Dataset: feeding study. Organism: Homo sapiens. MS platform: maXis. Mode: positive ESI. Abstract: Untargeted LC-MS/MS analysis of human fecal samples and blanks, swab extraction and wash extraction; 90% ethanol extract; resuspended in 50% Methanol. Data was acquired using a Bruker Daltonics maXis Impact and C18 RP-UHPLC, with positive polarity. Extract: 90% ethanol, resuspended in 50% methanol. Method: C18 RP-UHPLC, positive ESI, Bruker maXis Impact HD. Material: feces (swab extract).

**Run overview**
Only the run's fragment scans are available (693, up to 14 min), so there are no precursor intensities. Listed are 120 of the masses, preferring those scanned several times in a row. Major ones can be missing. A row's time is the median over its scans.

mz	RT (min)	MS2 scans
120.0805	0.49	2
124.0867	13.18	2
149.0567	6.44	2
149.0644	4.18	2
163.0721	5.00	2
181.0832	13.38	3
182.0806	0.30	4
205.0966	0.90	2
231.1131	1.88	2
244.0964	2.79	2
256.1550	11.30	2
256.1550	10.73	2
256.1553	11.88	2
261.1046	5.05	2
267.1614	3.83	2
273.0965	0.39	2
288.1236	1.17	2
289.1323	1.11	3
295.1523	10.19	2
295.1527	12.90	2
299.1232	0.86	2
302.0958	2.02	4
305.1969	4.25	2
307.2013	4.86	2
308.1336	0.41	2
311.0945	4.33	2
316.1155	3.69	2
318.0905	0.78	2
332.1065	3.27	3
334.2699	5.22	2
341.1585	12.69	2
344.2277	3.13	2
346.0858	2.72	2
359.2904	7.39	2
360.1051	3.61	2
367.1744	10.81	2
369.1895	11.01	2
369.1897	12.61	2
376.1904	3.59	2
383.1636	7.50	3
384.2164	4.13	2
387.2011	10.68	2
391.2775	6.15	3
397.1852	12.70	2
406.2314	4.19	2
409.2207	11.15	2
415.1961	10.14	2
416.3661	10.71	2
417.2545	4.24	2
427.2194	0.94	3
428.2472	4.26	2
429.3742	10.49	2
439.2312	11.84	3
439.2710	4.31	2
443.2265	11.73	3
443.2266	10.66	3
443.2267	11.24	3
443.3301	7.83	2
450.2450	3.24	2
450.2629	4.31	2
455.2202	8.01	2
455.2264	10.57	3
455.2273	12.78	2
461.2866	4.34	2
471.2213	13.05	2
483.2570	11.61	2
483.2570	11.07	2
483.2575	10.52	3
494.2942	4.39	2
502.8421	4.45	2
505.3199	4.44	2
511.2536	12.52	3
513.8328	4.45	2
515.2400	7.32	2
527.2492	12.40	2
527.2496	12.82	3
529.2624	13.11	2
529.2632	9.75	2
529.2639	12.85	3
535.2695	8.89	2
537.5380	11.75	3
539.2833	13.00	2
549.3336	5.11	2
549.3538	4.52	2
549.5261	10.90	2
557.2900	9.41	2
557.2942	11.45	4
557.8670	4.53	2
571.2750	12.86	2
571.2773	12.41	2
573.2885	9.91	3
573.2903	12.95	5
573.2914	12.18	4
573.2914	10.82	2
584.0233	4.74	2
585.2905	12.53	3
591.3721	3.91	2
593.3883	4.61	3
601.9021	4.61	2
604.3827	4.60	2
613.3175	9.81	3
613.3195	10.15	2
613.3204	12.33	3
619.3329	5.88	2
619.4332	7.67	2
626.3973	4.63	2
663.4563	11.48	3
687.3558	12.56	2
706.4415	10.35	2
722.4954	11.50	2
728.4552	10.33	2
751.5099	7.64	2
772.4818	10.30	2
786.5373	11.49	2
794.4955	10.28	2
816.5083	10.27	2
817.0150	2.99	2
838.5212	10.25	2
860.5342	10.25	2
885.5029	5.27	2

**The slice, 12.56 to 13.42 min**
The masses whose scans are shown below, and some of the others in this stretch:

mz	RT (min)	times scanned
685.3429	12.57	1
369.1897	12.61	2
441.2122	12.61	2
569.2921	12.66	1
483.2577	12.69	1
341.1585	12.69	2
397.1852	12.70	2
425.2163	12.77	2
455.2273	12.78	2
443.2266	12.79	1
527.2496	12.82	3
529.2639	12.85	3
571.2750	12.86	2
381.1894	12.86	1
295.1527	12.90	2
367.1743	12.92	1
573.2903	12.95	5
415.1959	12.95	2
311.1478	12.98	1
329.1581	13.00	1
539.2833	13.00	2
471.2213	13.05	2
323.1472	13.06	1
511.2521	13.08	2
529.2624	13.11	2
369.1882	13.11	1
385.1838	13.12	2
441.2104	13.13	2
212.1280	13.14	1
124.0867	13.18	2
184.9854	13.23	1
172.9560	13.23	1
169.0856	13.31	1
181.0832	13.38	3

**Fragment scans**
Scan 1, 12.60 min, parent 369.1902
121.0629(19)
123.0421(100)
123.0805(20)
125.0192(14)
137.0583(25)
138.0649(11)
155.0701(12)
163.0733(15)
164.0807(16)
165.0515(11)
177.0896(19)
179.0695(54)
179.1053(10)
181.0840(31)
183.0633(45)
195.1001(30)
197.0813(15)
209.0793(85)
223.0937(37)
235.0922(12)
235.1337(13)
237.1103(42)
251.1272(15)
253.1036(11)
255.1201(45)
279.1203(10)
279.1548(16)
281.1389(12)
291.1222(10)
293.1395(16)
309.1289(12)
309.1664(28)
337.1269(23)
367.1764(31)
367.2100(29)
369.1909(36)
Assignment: Likely formula C17H30O7 ([M+Na]+, ion C17H30NaO7+). A better scan would help confirm this. Confidence 0.78.
Peak assignments: m/z 125.0192 C4H6NaO3+; m/z 155.0701 C8H11O3+; m/z 165.0515 C7H10NaO3+; m/z 179.0695 C10H11O3+; m/z 197.0813 C10H13O4+; m/z 223.0937 C10H16NaO4+; m/z 235.0922 C11H16NaO4+; m/z 235.1337 C14H19O3+; m/z 251.1272 C14H19O4+; m/z 253.1036 C11H18NaO5+; m/z 279.1548 C14H24NaO4+; m/z 281.1389 C15H21O5+; m/z 309.1289 C14H22NaO6+; m/z 309.1664 C15H26NaO5+; m/z 369.1909 precursor

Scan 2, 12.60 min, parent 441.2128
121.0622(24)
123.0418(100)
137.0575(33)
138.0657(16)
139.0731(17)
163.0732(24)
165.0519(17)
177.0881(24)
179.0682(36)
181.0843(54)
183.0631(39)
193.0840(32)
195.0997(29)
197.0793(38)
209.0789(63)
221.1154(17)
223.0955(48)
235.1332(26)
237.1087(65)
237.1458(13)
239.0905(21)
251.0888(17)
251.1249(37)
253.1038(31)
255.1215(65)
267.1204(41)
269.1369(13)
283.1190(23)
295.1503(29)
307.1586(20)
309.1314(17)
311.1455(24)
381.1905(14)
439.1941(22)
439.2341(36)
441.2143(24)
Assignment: Best ion formula, uncertain: C20H34NaO9+. A better scan would help confirm this. Confidence 0.65.
Peak assignments: m/z 121.0622 C6H10NaO+; m/z 139.0731 C6H12NaO2+; m/z 165.0519 C7H10NaO3+; m/z 177.0881 C9H14NaO2+; m/z 235.1332 C14H19O3+; m/z 251.0888 C11H16NaO5+; m/z 283.1190 C14H19O6+; m/z 295.1503 C14H24NaO5+; m/z 309.1314 C14H22NaO6+

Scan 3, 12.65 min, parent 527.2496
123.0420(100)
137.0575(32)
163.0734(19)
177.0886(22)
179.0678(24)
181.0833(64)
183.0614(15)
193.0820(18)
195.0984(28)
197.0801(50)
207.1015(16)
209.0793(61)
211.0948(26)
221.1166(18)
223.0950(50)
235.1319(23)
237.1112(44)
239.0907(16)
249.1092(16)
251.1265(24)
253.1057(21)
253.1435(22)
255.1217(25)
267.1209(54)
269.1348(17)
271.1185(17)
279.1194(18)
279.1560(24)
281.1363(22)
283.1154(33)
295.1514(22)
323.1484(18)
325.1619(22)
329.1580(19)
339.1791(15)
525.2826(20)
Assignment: Candidate ion formulas, none certain: C26H39O11+ 0.30. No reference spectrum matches.

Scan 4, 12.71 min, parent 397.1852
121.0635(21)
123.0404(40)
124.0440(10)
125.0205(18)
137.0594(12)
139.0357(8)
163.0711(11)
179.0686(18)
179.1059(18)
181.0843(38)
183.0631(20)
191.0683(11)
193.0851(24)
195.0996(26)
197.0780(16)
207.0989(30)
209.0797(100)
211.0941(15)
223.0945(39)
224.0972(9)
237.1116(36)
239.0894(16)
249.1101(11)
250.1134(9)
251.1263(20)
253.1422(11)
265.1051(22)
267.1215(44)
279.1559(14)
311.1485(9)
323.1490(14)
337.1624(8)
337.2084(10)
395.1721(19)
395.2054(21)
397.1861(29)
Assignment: Likely formula C18H30O8 ([M+Na]+, ion C18H30NaO8+). A better scan would help confirm this. Confidence 0.82.
Peak assignments: m/z 125.0205 C4H6NaO3+; m/z 139.0357 C5H8NaO3+; m/z 163.0711 C8H12NaO2+; m/z 179.1059 C11H15O2+; m/z 193.0851 C11H13O3+; m/z 249.1101 C12H18NaO4+; m/z 265.1051 C12H18NaO5+; m/z 323.1490 C17H23O6+; m/z 397.1861 precursor

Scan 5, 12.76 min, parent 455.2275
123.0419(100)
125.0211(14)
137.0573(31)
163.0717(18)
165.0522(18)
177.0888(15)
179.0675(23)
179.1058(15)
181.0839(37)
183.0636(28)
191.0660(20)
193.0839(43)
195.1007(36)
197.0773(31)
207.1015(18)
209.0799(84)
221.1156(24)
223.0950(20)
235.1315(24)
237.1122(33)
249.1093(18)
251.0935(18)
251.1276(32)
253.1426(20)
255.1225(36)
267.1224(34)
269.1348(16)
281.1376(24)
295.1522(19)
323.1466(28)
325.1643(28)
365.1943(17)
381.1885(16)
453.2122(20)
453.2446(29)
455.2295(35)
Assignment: Likely formula C21H36O9 ([M+Na]+, ion C21H36NaO9+). Confidence 0.83.
Peak assignments: m/z 125.0211 C4H6NaO3+; m/z 163.0717 C8H12NaO2+; m/z 165.0522 C7H10NaO3+; m/z 179.0675 C8H12NaO3+; m/z 179.1058 C11H15O2+; m/z 191.0660 C9H12NaO3+; m/z 197.0773 C8H14NaO4+; m/z 207.1015 C12H15O3+; m/z 251.1276 C14H19O4+; m/z 267.1224 C14H19O5+; m/z 323.1466 C15H24NaO6+

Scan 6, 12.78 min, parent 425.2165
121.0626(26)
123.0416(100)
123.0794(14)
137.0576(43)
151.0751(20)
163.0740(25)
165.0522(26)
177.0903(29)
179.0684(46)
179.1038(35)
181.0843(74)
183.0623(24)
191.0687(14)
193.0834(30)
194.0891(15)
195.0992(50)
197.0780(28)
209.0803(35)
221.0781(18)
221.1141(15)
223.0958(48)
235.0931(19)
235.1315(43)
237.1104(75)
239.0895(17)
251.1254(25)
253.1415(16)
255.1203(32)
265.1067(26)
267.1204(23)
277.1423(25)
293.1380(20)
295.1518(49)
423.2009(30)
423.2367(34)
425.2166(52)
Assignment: Likely formula C20H34O8 ([M+Na]+, ion C20H34NaO8+). Confidence 0.90.
Peak assignments: m/z 121.0626 C6H10NaO+; m/z 151.0751 C9H11O2+; m/z 165.0522 C7H10NaO3+; m/z 177.0903 C11H13O2+; m/z 179.1038 C9H16NaO2+; m/z 183.0623 C7H12NaO4+; m/z 223.0958 C12H15O4+; m/z 235.0931 C11H16NaO4+; m/z 277.1423 C14H22NaO4+; m/z 293.1380 C14H22NaO5+; m/z 425.2166 precursor

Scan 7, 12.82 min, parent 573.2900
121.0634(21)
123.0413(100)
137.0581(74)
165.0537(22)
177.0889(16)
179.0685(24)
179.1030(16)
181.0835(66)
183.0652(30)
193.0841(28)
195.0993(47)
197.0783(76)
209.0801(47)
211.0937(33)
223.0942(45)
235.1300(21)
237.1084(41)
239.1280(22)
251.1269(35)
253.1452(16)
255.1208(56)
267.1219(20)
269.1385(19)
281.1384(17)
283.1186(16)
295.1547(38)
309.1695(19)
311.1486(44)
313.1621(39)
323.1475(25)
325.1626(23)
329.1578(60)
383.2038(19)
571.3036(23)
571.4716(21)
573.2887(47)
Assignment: Candidate ion formulas, none certain: C26H46NaO12+ 0.08. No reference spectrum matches.

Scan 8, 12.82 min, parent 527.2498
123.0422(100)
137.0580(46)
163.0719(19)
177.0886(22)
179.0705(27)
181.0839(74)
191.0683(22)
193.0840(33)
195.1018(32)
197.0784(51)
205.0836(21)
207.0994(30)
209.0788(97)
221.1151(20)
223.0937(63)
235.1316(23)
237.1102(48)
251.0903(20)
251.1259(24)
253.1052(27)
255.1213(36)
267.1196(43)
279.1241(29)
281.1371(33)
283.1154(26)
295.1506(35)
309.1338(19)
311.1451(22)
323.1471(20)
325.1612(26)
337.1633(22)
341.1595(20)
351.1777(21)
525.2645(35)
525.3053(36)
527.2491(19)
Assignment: Candidate ion formulas, none certain: C26H39O11+ 0.14. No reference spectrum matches.

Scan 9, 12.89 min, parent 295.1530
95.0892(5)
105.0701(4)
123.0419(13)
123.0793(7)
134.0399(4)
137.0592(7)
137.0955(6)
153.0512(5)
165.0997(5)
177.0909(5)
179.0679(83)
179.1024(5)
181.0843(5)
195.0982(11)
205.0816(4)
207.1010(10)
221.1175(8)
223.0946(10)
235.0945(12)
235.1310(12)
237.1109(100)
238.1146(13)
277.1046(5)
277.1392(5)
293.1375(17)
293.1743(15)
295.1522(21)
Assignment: Best ion formula, uncertain: C14H24NaO5+.

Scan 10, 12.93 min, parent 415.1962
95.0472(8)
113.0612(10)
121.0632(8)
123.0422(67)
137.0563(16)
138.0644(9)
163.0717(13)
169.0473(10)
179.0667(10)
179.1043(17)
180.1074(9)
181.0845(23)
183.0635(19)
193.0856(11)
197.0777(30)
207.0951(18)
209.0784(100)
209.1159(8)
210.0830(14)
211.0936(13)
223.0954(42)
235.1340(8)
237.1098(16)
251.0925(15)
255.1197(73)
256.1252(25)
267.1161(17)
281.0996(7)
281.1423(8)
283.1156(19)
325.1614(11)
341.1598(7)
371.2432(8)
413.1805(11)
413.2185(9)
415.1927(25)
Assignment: Best ion formula, uncertain: C18H32NaO9+. Another ion of the same compound would help confirm this. Confidence 0.80.
Peak assignments: m/z 163.0717 C8H12NaO2+; m/z 179.0667 C8H12NaO3+; m/z 193.0856 C11H13O3+; m/z 197.0777 C8H14NaO4+; m/z 281.0996 C12H18NaO6+; m/z 283.1156 C12H20NaO6+; m/z 341.1598 C17H25O7+; m/z 415.1927 precursor

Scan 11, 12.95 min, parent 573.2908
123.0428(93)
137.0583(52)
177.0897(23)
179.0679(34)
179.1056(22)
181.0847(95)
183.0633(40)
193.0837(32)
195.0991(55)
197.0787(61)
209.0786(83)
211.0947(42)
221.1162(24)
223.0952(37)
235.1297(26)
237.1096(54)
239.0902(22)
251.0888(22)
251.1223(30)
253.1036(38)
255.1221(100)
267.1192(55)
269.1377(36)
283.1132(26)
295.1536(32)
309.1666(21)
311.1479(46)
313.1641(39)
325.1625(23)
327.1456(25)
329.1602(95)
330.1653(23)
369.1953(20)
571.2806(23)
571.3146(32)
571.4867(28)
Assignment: Candidate ion formulas, none certain: C28H45O12+ 0.23. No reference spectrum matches.

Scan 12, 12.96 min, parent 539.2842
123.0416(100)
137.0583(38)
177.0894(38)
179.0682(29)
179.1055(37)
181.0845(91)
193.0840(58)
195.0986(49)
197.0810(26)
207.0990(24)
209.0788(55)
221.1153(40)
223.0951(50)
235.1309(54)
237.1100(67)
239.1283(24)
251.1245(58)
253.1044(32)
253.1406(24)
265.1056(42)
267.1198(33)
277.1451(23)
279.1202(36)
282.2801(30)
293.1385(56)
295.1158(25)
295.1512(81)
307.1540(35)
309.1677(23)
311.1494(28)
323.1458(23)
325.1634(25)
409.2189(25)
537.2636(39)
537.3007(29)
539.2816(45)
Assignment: Candidate ion formulas, none certain: C26H44NaO10+ 0.12. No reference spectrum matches.

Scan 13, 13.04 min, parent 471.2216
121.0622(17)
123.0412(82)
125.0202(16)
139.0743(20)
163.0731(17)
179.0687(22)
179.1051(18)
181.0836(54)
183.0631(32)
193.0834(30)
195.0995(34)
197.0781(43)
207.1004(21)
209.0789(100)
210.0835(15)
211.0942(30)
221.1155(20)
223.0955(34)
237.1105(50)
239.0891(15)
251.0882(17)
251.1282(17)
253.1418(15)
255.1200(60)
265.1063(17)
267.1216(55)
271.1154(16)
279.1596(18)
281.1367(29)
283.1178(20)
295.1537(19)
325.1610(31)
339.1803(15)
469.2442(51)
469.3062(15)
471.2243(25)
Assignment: Precursor loses C5H8O4 to 339.1803, C6H10O4 to 325.1610. Candidate ion formulas, none certain: C21H36NaO10+ 0.08. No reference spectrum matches.

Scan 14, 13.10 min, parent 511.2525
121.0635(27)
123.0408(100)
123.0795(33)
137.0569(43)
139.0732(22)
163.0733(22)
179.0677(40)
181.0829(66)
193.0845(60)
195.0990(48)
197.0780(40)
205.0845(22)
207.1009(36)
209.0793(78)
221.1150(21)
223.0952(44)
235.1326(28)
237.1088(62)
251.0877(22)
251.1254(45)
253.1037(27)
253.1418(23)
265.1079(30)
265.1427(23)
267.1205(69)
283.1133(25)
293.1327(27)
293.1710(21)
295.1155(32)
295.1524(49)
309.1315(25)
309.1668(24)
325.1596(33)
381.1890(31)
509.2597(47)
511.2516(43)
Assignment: Candidate ion formulas, none certain: C24H40NaO10+ 0.10. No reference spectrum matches.

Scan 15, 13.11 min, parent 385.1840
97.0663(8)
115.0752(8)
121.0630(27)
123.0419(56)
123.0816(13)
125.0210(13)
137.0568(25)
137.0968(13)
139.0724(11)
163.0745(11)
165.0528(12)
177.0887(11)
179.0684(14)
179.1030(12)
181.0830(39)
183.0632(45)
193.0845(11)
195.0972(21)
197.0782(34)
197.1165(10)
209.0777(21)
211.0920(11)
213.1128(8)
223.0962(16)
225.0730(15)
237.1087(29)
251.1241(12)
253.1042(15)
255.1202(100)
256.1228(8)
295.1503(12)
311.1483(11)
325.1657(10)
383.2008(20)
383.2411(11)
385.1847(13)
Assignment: Best ion formula, uncertain: C17H30NaO8+. Confidence 0.60.
Peak assignments: m/z 115.0752 C6H11O2+; m/z 125.0210 C4H6NaO3+; m/z 137.0968 C9H13O+; m/z 139.0724 C6H12NaO2+; m/z 163.0745 C10H11O2+; m/z 179.1030 C9H16NaO2+; m/z 197.1165 C11H17O3+; m/z 211.0920 C9H16NaO4+; m/z 213.1128 C11H17O4+; m/z 225.0730 C9H14NaO5+; m/z 251.1241 C12H20NaO4+; m/z 253.1042 C11H18NaO5+; m/z 325.1657 C17H25O6+; m/z 385.1847 precursor

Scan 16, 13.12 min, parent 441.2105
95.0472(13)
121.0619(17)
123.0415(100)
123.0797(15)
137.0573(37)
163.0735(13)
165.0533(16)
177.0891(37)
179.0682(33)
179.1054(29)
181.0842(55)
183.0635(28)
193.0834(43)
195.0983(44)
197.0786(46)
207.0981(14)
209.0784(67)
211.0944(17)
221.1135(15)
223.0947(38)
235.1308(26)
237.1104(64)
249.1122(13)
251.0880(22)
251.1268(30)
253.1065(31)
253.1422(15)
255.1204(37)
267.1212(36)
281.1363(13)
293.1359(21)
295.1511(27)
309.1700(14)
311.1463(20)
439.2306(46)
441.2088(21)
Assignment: Precursor loses C5H8O4 to 309.1700, C6H10O4 to 295.1511. Candidate ion formulas, none certain: C20H34NaO9+ 0.13. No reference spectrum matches.

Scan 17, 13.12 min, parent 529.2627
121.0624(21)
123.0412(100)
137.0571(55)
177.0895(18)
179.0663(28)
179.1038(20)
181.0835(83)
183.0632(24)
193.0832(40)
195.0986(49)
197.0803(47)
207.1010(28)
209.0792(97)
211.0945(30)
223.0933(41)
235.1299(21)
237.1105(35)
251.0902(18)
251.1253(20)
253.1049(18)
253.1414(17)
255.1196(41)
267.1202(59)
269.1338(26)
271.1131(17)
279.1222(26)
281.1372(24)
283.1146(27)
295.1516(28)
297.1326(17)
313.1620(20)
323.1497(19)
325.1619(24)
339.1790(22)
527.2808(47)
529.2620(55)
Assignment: Candidate ion formulas, none certain: C24H42NaO11+ 0.09. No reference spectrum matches.

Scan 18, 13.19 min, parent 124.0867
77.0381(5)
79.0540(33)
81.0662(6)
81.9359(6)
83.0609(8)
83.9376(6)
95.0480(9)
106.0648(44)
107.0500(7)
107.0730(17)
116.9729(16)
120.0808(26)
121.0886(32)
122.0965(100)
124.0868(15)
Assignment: Best ion formula, uncertain: C6H10N3+. A better scan would help confirm this. Much of the strong signal is not assigned to this ion.

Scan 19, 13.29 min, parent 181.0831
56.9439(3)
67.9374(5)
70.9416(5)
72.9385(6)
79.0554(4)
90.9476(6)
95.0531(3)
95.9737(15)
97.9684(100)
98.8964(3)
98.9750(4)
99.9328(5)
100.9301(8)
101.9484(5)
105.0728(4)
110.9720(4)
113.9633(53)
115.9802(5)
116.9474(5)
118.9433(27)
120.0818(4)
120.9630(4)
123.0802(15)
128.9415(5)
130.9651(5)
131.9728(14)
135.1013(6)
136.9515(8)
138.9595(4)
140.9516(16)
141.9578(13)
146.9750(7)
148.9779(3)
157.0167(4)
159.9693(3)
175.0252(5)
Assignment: Likely inorganic or metal-containing ion. Confidence 0.80.

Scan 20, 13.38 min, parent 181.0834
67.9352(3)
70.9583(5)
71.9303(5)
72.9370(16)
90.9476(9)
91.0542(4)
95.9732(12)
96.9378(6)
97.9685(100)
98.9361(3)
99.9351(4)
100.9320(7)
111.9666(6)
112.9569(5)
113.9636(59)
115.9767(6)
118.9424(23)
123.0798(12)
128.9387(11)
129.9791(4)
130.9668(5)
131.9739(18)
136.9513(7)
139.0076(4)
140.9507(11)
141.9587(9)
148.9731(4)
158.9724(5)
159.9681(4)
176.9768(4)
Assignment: Likely inorganic or metal-containing ion. Confidence 0.80.

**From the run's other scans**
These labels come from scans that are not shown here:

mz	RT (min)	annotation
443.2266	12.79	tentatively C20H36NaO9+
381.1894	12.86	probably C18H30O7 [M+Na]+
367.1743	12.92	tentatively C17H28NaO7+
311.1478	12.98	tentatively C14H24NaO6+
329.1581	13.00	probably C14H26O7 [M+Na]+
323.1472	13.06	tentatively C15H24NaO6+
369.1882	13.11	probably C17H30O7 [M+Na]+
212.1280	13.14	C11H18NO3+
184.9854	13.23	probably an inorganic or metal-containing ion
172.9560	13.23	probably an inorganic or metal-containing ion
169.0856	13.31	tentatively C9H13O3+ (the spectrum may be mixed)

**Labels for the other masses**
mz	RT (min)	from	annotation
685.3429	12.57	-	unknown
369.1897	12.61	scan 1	probably C17H30O7 [M+Na]+
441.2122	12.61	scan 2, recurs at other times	tentatively C20H34NaO9+ (perhaps background, or a peak's tail)
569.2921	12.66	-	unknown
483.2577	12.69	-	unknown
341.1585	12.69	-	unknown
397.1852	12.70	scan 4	probably C18H30O8 [M+Na]+
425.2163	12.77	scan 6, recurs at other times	probably C20H34O8 [M+Na]+ (perhaps background, or a peak's tail)
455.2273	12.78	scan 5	probably C21H36O9 [M+Na]+
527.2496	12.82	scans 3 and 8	unknown
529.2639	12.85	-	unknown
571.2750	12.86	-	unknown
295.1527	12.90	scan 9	tentatively C14H24NaO5+
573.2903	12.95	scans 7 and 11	unknown
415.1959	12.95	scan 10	tentatively C18H32NaO9+
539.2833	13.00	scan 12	unknown
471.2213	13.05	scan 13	unknown
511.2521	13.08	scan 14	unknown
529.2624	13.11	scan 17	unknown
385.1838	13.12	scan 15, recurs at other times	tentatively C17H30NaO8+ (perhaps background, or a peak's tail)
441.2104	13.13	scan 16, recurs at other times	unknown (perhaps background, or a peak's tail)
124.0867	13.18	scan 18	tentatively C6H10N3+ (the spectrum may be mixed)
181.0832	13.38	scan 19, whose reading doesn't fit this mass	unknown